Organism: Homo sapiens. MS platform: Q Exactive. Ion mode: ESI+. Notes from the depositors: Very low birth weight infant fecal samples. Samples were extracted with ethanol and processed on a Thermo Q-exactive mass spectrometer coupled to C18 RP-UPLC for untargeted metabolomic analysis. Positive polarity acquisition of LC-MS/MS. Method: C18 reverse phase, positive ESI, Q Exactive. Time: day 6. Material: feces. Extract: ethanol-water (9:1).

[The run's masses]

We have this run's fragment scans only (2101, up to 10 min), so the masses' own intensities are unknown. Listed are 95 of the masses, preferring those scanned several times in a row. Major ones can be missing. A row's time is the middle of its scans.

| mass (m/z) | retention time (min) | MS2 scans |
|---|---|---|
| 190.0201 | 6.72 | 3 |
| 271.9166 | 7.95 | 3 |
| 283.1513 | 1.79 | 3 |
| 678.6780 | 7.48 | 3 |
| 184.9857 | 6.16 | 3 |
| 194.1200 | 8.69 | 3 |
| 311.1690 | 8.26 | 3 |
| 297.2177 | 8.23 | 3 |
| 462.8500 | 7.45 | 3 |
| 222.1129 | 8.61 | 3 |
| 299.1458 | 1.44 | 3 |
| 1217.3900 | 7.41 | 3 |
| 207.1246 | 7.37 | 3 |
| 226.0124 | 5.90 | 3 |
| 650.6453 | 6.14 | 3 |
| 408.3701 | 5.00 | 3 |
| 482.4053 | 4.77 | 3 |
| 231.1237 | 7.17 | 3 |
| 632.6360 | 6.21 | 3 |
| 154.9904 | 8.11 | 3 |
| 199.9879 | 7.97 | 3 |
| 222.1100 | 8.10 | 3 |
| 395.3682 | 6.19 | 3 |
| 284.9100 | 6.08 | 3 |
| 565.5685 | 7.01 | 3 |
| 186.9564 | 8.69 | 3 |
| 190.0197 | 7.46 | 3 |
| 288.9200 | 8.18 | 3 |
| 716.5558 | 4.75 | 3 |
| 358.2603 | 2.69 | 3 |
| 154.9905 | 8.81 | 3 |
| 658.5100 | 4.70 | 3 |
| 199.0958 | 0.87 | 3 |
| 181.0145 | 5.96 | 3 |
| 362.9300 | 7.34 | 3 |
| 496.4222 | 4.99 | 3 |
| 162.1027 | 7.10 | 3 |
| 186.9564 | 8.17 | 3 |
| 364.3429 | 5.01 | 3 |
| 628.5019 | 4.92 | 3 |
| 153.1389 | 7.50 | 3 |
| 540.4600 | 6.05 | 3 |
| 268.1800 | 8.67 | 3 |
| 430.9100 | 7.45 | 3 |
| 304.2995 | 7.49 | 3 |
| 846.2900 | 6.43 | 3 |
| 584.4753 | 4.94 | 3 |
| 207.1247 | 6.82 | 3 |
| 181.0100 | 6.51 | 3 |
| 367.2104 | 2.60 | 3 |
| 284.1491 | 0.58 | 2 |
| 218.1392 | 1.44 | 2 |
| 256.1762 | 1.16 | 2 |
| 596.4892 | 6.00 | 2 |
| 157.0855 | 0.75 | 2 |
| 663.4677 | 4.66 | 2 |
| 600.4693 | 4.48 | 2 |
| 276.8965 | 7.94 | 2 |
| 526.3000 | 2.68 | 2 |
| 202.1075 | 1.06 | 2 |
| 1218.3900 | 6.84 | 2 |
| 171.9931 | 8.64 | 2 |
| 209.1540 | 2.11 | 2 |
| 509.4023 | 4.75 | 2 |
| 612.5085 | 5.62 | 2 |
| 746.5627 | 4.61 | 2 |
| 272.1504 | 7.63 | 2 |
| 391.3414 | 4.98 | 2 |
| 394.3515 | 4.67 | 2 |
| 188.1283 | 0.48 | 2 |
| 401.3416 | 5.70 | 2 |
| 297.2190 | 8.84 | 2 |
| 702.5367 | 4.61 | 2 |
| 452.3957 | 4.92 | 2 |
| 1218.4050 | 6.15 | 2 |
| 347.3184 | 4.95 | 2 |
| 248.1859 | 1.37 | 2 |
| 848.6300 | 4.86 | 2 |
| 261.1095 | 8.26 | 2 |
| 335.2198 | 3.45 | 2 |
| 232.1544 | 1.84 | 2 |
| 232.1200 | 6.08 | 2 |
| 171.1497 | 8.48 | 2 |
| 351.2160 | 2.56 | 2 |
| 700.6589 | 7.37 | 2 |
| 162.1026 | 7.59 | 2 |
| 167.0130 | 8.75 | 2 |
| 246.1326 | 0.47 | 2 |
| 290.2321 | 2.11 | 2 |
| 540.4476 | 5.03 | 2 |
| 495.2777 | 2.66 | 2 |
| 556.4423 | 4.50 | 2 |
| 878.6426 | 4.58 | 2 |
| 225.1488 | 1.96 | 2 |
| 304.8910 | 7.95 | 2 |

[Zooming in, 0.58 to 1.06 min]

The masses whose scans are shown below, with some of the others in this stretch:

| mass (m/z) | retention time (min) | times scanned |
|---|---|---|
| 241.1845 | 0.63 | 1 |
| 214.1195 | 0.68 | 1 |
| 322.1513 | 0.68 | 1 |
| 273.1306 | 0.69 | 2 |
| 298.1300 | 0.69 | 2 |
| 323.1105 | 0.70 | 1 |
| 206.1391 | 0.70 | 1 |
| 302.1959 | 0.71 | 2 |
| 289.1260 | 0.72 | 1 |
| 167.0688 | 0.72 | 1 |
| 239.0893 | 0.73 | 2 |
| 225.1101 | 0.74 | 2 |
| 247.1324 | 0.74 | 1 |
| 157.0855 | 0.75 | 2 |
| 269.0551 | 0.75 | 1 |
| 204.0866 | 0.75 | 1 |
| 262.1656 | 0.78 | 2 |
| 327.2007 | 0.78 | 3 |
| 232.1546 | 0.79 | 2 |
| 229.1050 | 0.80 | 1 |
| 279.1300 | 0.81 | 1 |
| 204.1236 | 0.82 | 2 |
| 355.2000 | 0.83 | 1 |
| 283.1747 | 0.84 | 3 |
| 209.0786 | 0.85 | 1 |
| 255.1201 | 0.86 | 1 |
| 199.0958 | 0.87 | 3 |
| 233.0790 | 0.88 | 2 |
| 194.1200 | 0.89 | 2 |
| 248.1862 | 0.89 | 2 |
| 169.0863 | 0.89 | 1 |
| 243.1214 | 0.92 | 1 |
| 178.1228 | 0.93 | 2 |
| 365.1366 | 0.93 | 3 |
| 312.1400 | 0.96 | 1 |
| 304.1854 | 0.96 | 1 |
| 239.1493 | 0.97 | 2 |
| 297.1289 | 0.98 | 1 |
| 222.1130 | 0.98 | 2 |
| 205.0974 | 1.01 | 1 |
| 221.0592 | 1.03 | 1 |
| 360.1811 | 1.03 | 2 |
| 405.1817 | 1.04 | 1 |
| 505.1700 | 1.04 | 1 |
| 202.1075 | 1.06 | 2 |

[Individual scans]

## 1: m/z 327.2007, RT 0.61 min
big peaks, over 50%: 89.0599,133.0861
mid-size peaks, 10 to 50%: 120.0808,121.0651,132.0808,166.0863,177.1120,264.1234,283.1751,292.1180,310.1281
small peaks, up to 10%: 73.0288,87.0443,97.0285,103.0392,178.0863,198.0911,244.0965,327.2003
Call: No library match. No formula scored well. Fragments with one fitting formula: 120.0808 C8H10N+, 89.0599 C4H9O2+, 87.0443 C4H7O2+, 73.0288 C3H5O2+. Commonly read as 120.0808 (phenylalanine immonium), 89.0599 (polyethylene glycol unit), though other structures fit.

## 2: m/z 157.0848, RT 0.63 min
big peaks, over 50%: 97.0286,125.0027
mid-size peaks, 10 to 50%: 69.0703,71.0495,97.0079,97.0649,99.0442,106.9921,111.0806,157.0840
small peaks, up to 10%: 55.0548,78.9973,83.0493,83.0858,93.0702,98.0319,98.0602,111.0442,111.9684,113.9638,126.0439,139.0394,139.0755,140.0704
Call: Tentative composition C6H14NaO3+. Much of the strong signal is not assigned to this ion.

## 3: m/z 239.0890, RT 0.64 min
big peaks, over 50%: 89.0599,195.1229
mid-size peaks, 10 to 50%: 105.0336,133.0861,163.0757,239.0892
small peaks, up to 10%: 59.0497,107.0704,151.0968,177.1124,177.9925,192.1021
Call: Tentative composition C10H16NaO5+. This scan alone may not settle the call.
Annotated peaks:
  239.0892 = C10H16NaO5+ precursor
  163.0757 = C10H11O2+
  151.0968 = C6H15O4+ loss of C4HNaO
  133.0861 = C6H13O3+ loss of C4H3NaO2
  107.0704 = C4H11O3+ loss of C6H5NaO2
  105.0336 = C7H5O+
  89.0599 = C4H9O2+ loss of C6H7NaO3
  59.0497 = C3H7O+ loss of C7H9NaO4

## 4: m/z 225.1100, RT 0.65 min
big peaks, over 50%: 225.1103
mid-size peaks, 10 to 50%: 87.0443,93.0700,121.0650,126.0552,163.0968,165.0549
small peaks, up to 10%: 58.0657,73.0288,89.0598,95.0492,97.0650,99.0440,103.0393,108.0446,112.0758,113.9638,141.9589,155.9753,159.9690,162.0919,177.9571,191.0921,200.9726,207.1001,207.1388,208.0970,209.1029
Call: Ion C10H18NaO4+, likely [M+Na]+ of C10H18O4; structure open.
Structure candidates for C10H18O4 [M+Na]+, most likely first:
  Sebacic acid, O=C(O)CCCCCCCCC(=O)O: 0.11
  something else: 0.89
Annotated peaks:
  225.1103 = C10H18NaO4+ precursor
  207.1001 = C10H16NaO3+ loss of H2O
  163.0968 = C7H15O4+ loss of C3H3Na
  121.0650 = C8H9O+
  103.0393 = C4H7O3+ loss of C6H11NaO
  99.0440 = C5H7O2+ loss of C5H11NaO2
  97.0650 = C6H9O+ loss of C4H9NaO3
  95.0492 = C6H7O+
  93.0700 = C7H9+
  89.0598 = C4H9O2+ loss of C6H9NaO2
  87.0443 = C4H7O2+ loss of C6H11NaO2
  73.0288 = C3H5O2+ loss of C7H13NaO2

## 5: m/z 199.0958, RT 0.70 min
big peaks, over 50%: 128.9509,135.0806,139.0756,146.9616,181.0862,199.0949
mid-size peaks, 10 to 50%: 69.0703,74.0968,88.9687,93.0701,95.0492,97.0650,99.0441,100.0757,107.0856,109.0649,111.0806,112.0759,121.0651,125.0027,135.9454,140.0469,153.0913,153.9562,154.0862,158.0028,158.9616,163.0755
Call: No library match. No formula scored well. Neutral losses: H2O to 181.0862, 2 H2O to 163.0755, C2H4O2 to 139.0756, CH2O2 + H2O to 135.0806. Fragments with one fitting formula: 107.0856 C8H11+, 93.0701 C7H9+, 69.0703 C5H9+.

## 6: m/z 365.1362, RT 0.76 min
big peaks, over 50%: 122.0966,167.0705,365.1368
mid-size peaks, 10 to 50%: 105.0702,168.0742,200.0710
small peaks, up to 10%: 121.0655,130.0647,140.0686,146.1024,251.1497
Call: Tentatively Di(propylene glycol) dibenzoate, CC(COCC(C)OC(=O)c1ccccc1)OC(=O)c1ccccc1 or a related isomer (C20H22O5, [M+Na]+). Another ion of the same compound would help confirm this.
Annotated peaks:
  365.1368 = C20H22NaO5+ precursor
  167.0705 = C9H11O3+ loss of C11H11NaO2
  121.0655 = C8H9O+
  105.0702 = C8H9+

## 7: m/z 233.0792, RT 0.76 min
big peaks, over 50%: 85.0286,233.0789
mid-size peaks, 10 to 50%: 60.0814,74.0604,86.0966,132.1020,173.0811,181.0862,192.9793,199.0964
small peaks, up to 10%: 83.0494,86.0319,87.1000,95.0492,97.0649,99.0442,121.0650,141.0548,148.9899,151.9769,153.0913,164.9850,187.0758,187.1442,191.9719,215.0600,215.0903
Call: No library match. No formula scored well. Fragments with one fitting formula: 86.0966 C5H12N+, 85.0286 C4H5O2+, 83.0494 C5H7O+, 74.0604 C3H8NO+, 60.0814 C3H10N+. Commonly read as 86.0966 (leucine or isoleucine immonium), 85.0286 (the acylcarnitine marker), though other structures fit.

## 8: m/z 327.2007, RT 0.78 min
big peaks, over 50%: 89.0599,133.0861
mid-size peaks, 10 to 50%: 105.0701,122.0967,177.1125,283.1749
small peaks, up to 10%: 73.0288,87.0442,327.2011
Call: [M+H]+ of C14H30O8; best candidate, uncertain: heptaethylene glycol, OCCOCCOCCOCCOCCOCCOCCO. Class: Organooxygen compounds.
Structure candidates for C14H30O8 [M+H]+, most likely first:
  heptaethylene glycol, OCCOCCOCCOCCOCCOCCOCCO: 0.57
  something else: 0.43
Annotated peaks:
  327.2011 = C14H31O8+ precursor
  283.1749 = C12H27O7+ loss of C2H4O
  177.1125 = C8H17O4+ loss of C6H14O4
  133.0861 = C6H13O3+ loss of C8H18O5
  105.0701 = C8H9+
  89.0599 = C4H9O2+
  87.0442 = C4H7O2+
  73.0288 = C3H5O2+

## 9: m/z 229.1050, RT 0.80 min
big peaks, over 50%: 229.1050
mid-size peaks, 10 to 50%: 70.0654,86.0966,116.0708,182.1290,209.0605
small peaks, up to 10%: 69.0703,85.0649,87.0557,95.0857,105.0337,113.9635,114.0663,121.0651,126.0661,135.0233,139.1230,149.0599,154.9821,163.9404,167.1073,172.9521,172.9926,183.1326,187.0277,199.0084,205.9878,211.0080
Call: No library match. No formula scored well. Fragments with one fitting formula: 126.0661 C5H8N3O+, 87.0557 C3H7N2O+, 86.0966 C5H12N+, 70.0654 C4H8N+, 69.0703 C5H9+. Commonly read as 86.0966 (leucine or isoleucine immonium), 70.0654 (proline immonium), though other structures fit.

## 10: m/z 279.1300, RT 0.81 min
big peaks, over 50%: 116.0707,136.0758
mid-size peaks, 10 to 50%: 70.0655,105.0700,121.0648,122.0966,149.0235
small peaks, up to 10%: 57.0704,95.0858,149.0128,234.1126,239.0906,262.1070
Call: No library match. No formula scored well. Fragments with one fitting formula: 122.0966 C8H12N+, 116.0707 C5H10NO2+, 105.0700 C8H9+, 70.0655 C4H8N+, 57.0704 C4H9+.

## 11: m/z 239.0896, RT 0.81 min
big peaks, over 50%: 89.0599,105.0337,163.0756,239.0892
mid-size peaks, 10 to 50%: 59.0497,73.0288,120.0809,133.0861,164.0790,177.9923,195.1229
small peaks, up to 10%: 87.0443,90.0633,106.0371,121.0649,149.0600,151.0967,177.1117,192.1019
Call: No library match. Tentative formulas, best first: C6H16N4O4P+, score 0.26. Fragments with one fitting formula: 120.0809 C8H10N+, 89.0599 C4H9O2+, 73.0288 C3H5O2+, 59.0497 C3H7O+. Commonly read as 89.0599 (polyethylene glycol unit), though other structures fit.

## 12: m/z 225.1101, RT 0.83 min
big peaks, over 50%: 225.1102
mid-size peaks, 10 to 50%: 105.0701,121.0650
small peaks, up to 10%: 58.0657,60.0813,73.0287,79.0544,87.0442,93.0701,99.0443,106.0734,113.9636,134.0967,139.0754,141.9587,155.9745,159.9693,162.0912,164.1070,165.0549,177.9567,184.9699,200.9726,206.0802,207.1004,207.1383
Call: Ion C10H18NaO4+, likely [M+Na]+ of C10H18O4; structure open.
Annotated peaks:
  225.1102 = C10H18NaO4+ precursor
  207.1004 = C10H16NaO3+ loss of H2O
  139.0754 = C8H11O2+
  121.0650 = C8H9O+
  105.0701 = C8H9+
  99.0443 = C5H7O2+ loss of C5H11NaO2
  93.0701 = C7H9+
  87.0442 = C4H7O2+ loss of C6H11NaO2
  79.0544 = C6H7+
  73.0287 = C3H5O2+ loss of C7H13NaO2

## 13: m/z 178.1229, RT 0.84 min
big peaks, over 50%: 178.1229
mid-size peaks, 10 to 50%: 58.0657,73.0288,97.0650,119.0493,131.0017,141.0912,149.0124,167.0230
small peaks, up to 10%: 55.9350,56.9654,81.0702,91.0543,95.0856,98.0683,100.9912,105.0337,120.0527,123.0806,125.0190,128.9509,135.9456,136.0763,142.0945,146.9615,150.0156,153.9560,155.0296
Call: The ion is C11H16NO+. This scan alone may not settle the call.

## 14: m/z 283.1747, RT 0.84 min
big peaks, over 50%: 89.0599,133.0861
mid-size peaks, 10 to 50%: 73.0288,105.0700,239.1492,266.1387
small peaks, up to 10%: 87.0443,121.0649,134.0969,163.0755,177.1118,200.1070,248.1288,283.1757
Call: Likely Hexaethylene glycol, OCCOCCOCCOCCOCCOCCO (C12H26O7, [M+H]+). Class: Organooxygen compounds.
Structure candidates for C12H26O7 [M+H]+, most likely first:
  Hexaethylene glycol, OCCOCCOCCOCCOCCOCCO: 0.77
  something else: 0.23
Annotated peaks:
  283.1757 = C12H27O7+ precursor
  239.1492 = C10H23O6+ loss of C2H4O
  177.1118 = C8H17O4+ (*CCOCCOCCOCCO)
  133.0861 = C6H13O3+ (*CCOCCOCCO)
  121.0649 = C8H9O+
  105.0700 = C8H9+
  89.0599 = C4H9O2+ (*CCOCCO)
  87.0443 = C4H7O2+
  73.0288 = C3H5O2+

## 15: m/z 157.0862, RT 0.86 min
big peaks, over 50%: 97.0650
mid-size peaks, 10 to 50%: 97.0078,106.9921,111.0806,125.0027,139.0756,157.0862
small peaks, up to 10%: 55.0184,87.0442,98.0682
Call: Ion C8H13O3+, likely [M+H]+ of C8H12O3; structure open.
Structure candidates for C8H12O3 [M+H]+, most likely first:
  6-(2-oxopropyl)oxan-2-one, CC(=O)CC1CCCC(=O)O1: 0.14
  5-butanoyloxolan-2-one, CCCC(=O)C1CCC(=O)O1: 0.08
  3-(3-oxobutyl)oxolan-2-one, CC(=O)CCC1CCOC1=O: 0.04
  something else: 0.74
Annotated peaks:
  157.0862 = C8H13O3+ precursor
  139.0756 = C8H11O2+ loss of H2O
  111.0806 = C7H11O+ loss of CH2O2
  97.0650 = C6H9O+ loss of C2H4O2
  87.0442 = C4H7O2+ loss of C4H6O
  55.0184 = C3H3O+ loss of C5H10O2

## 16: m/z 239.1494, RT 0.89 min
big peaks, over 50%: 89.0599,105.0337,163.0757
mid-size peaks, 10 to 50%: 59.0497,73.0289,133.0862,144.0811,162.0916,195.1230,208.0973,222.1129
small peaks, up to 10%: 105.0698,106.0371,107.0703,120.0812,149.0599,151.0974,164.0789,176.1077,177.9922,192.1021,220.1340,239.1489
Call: Tentatively pentaethylene glycol, OCCOCCOCCOCCOCCO or a related isomer (C10H22O6, [M+H]+).
Structure candidates for C10H22O6 [M+H]+, most likely first:
  pentaethylene glycol, OCCOCCOCCOCCOCCO: 0.26
  something else: 0.74
Annotated peaks:
  239.1489 = C10H23O6+ precursor
  195.1230 = C8H19O5+ loss of C2H4O
  151.0974 = C6H15O4+ loss of C4H8O2
  133.0862 = C6H13O3+ loss of C4H10O3
  107.0703 = C4H11O3+ loss of C6H12O3
  105.0698 = C8H9+
  105.0337 = C7H5O+
  89.0599 = C4H9O2+ loss of C6H14O4
  73.0289 = C3H5O2+
  59.0497 = C3H7O+ loss of C7H16O5

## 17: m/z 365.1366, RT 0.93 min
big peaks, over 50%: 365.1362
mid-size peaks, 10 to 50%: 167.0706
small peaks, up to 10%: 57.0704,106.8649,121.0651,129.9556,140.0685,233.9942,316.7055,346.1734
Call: Tentative composition C20H22NaO5+. This scan alone may not settle the call.
Annotated peaks:
  365.1362 = C20H22NaO5+ precursor
  167.0706 = C9H11O3+ loss of C11H11NaO2
  121.0651 = C8H9O+
  57.0704 = C4H9+

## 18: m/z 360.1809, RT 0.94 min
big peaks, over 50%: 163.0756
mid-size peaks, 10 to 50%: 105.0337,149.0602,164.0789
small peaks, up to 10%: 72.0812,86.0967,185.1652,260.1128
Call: [M+NH4]+ of C20H22O5; best candidate, uncertain: Di(propylene glycol) dibenzoate, CC(COCC(C)OC(=O)c1ccccc1)OC(=O)c1ccccc1. Class: Benzene and substituted derivatives.
Structure candidates for C20H22O5 [M+NH4]+, most likely first:
  Di(propylene glycol) dibenzoate, CC(COCC(C)OC(=O)c1ccccc1)OC(=O)c1ccccc1: 0.61
  2-(2-benzoyloxypropoxy)propyl benzoate, CC(COC(=O)c1ccccc1)OCC(C)OC(=O)c1ccccc1: 0.14
  2-(1-benzoyloxypropan-2-yloxy)propyl benzoate, CC(COC(=O)c1ccccc1)OC(C)COC(=O)c1ccccc1: 0.06
  3-(3-benzoyloxypropoxy)propyl benzoate, O=C(OCCCOCCCOC(=O)c1ccccc1)c1ccccc1: 0.04
  something else: 0.15
Annotated peaks:
  163.0756 = C10H11O2+ loss of C10H15NO3
  149.0602 = C9H9O2+
  105.0337 = C7H5O+

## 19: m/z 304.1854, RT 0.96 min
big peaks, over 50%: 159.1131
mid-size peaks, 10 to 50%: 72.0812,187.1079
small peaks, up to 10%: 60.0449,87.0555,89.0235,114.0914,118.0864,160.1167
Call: Tentatively Ser-Val-Val, CC(C)C(NC(=O)C(NC(=O)C(N)CO)C(C)C)C(=O)O or a related isomer (C13H25N3O5, [M+H]+). Class: Polypeptides.
Annotated peaks:
  187.1079 = C8H15N2O3+ loss of C5H11NO2
  159.1131 = C7H15N2O2+ loss of C6H11NO3
  118.0864 = C5H12NO2+ loss of C8H14N2O3
  114.0914 = C6H12NO+ loss of C7H14N2O4
  89.0235 = C3H5O3+
  87.0555 = C3H7N2O+
  72.0812 = C4H10N+
  60.0449 = C2H6NO+

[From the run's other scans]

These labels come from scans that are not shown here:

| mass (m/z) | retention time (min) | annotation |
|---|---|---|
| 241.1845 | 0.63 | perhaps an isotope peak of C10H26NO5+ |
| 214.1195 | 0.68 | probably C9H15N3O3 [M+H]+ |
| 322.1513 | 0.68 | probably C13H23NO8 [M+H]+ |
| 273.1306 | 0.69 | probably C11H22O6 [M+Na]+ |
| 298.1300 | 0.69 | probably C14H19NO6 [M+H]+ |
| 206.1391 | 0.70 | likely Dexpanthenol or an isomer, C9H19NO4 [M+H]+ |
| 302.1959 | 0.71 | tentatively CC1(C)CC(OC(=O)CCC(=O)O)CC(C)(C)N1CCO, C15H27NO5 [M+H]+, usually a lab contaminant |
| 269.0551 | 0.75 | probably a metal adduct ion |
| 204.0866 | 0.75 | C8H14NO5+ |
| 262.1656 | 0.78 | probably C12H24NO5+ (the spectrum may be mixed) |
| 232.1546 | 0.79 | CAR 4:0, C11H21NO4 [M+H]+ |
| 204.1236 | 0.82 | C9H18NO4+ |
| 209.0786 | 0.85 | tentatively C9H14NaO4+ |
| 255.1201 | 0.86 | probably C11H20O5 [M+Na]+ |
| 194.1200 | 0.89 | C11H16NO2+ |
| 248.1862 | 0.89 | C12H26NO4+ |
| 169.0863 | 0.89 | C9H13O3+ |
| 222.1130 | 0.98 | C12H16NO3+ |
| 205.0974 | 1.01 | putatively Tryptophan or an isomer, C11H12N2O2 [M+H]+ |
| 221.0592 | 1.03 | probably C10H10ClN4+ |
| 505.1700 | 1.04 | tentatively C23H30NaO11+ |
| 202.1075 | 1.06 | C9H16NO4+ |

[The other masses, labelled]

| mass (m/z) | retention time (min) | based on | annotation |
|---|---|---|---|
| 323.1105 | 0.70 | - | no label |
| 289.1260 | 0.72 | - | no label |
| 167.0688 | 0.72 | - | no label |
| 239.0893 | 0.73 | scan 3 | tentatively C10H16NaO5+ |
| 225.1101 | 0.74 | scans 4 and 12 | probably C10H18O4 [M+Na]+ |
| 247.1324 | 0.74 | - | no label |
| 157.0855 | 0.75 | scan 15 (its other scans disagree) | probably C8H12O3 [M+H]+ |
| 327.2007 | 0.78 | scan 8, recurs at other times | tentatively heptaethylene glycol, C14H30O8 [M+H]+, usually a lab contaminant (perhaps background, or a peak's tail) |
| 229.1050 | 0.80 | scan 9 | no label |
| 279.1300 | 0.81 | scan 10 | no label |
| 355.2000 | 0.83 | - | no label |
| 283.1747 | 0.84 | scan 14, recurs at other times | likely Hexaethylene glycol, C12H26O7 [M+H]+, usually a lab contaminant (perhaps background, or a peak's tail) |
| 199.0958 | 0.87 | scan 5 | no label |
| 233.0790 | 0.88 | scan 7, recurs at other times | no label (perhaps background, or a peak's tail) |
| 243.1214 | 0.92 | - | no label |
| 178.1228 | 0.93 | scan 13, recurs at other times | probably C11H16NO+ (perhaps background, or a peak's tail) |
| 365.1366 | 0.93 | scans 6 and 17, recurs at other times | tentatively Di(propylene glycol) dibenzoate or an isomer, C20H22O5 [M+Na]+, usually a lab contaminant (perhaps background, or a peak's tail) |
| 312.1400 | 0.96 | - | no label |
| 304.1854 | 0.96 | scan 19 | tentatively Ser-Val-Val or an isomer, C13H25N3O5 [M+H]+ |
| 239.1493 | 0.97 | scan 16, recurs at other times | tentatively pentaethylene glycol or an isomer, C10H22O6 [M+H]+, usually a lab contaminant (perhaps background, or a peak's tail) |
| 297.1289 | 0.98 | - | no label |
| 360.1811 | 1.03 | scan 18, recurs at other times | tentatively Di(propylene glycol) dibenzoate, C20H22O5 [M+NH4]+, usually a lab contaminant (perhaps background, or a peak's tail) |
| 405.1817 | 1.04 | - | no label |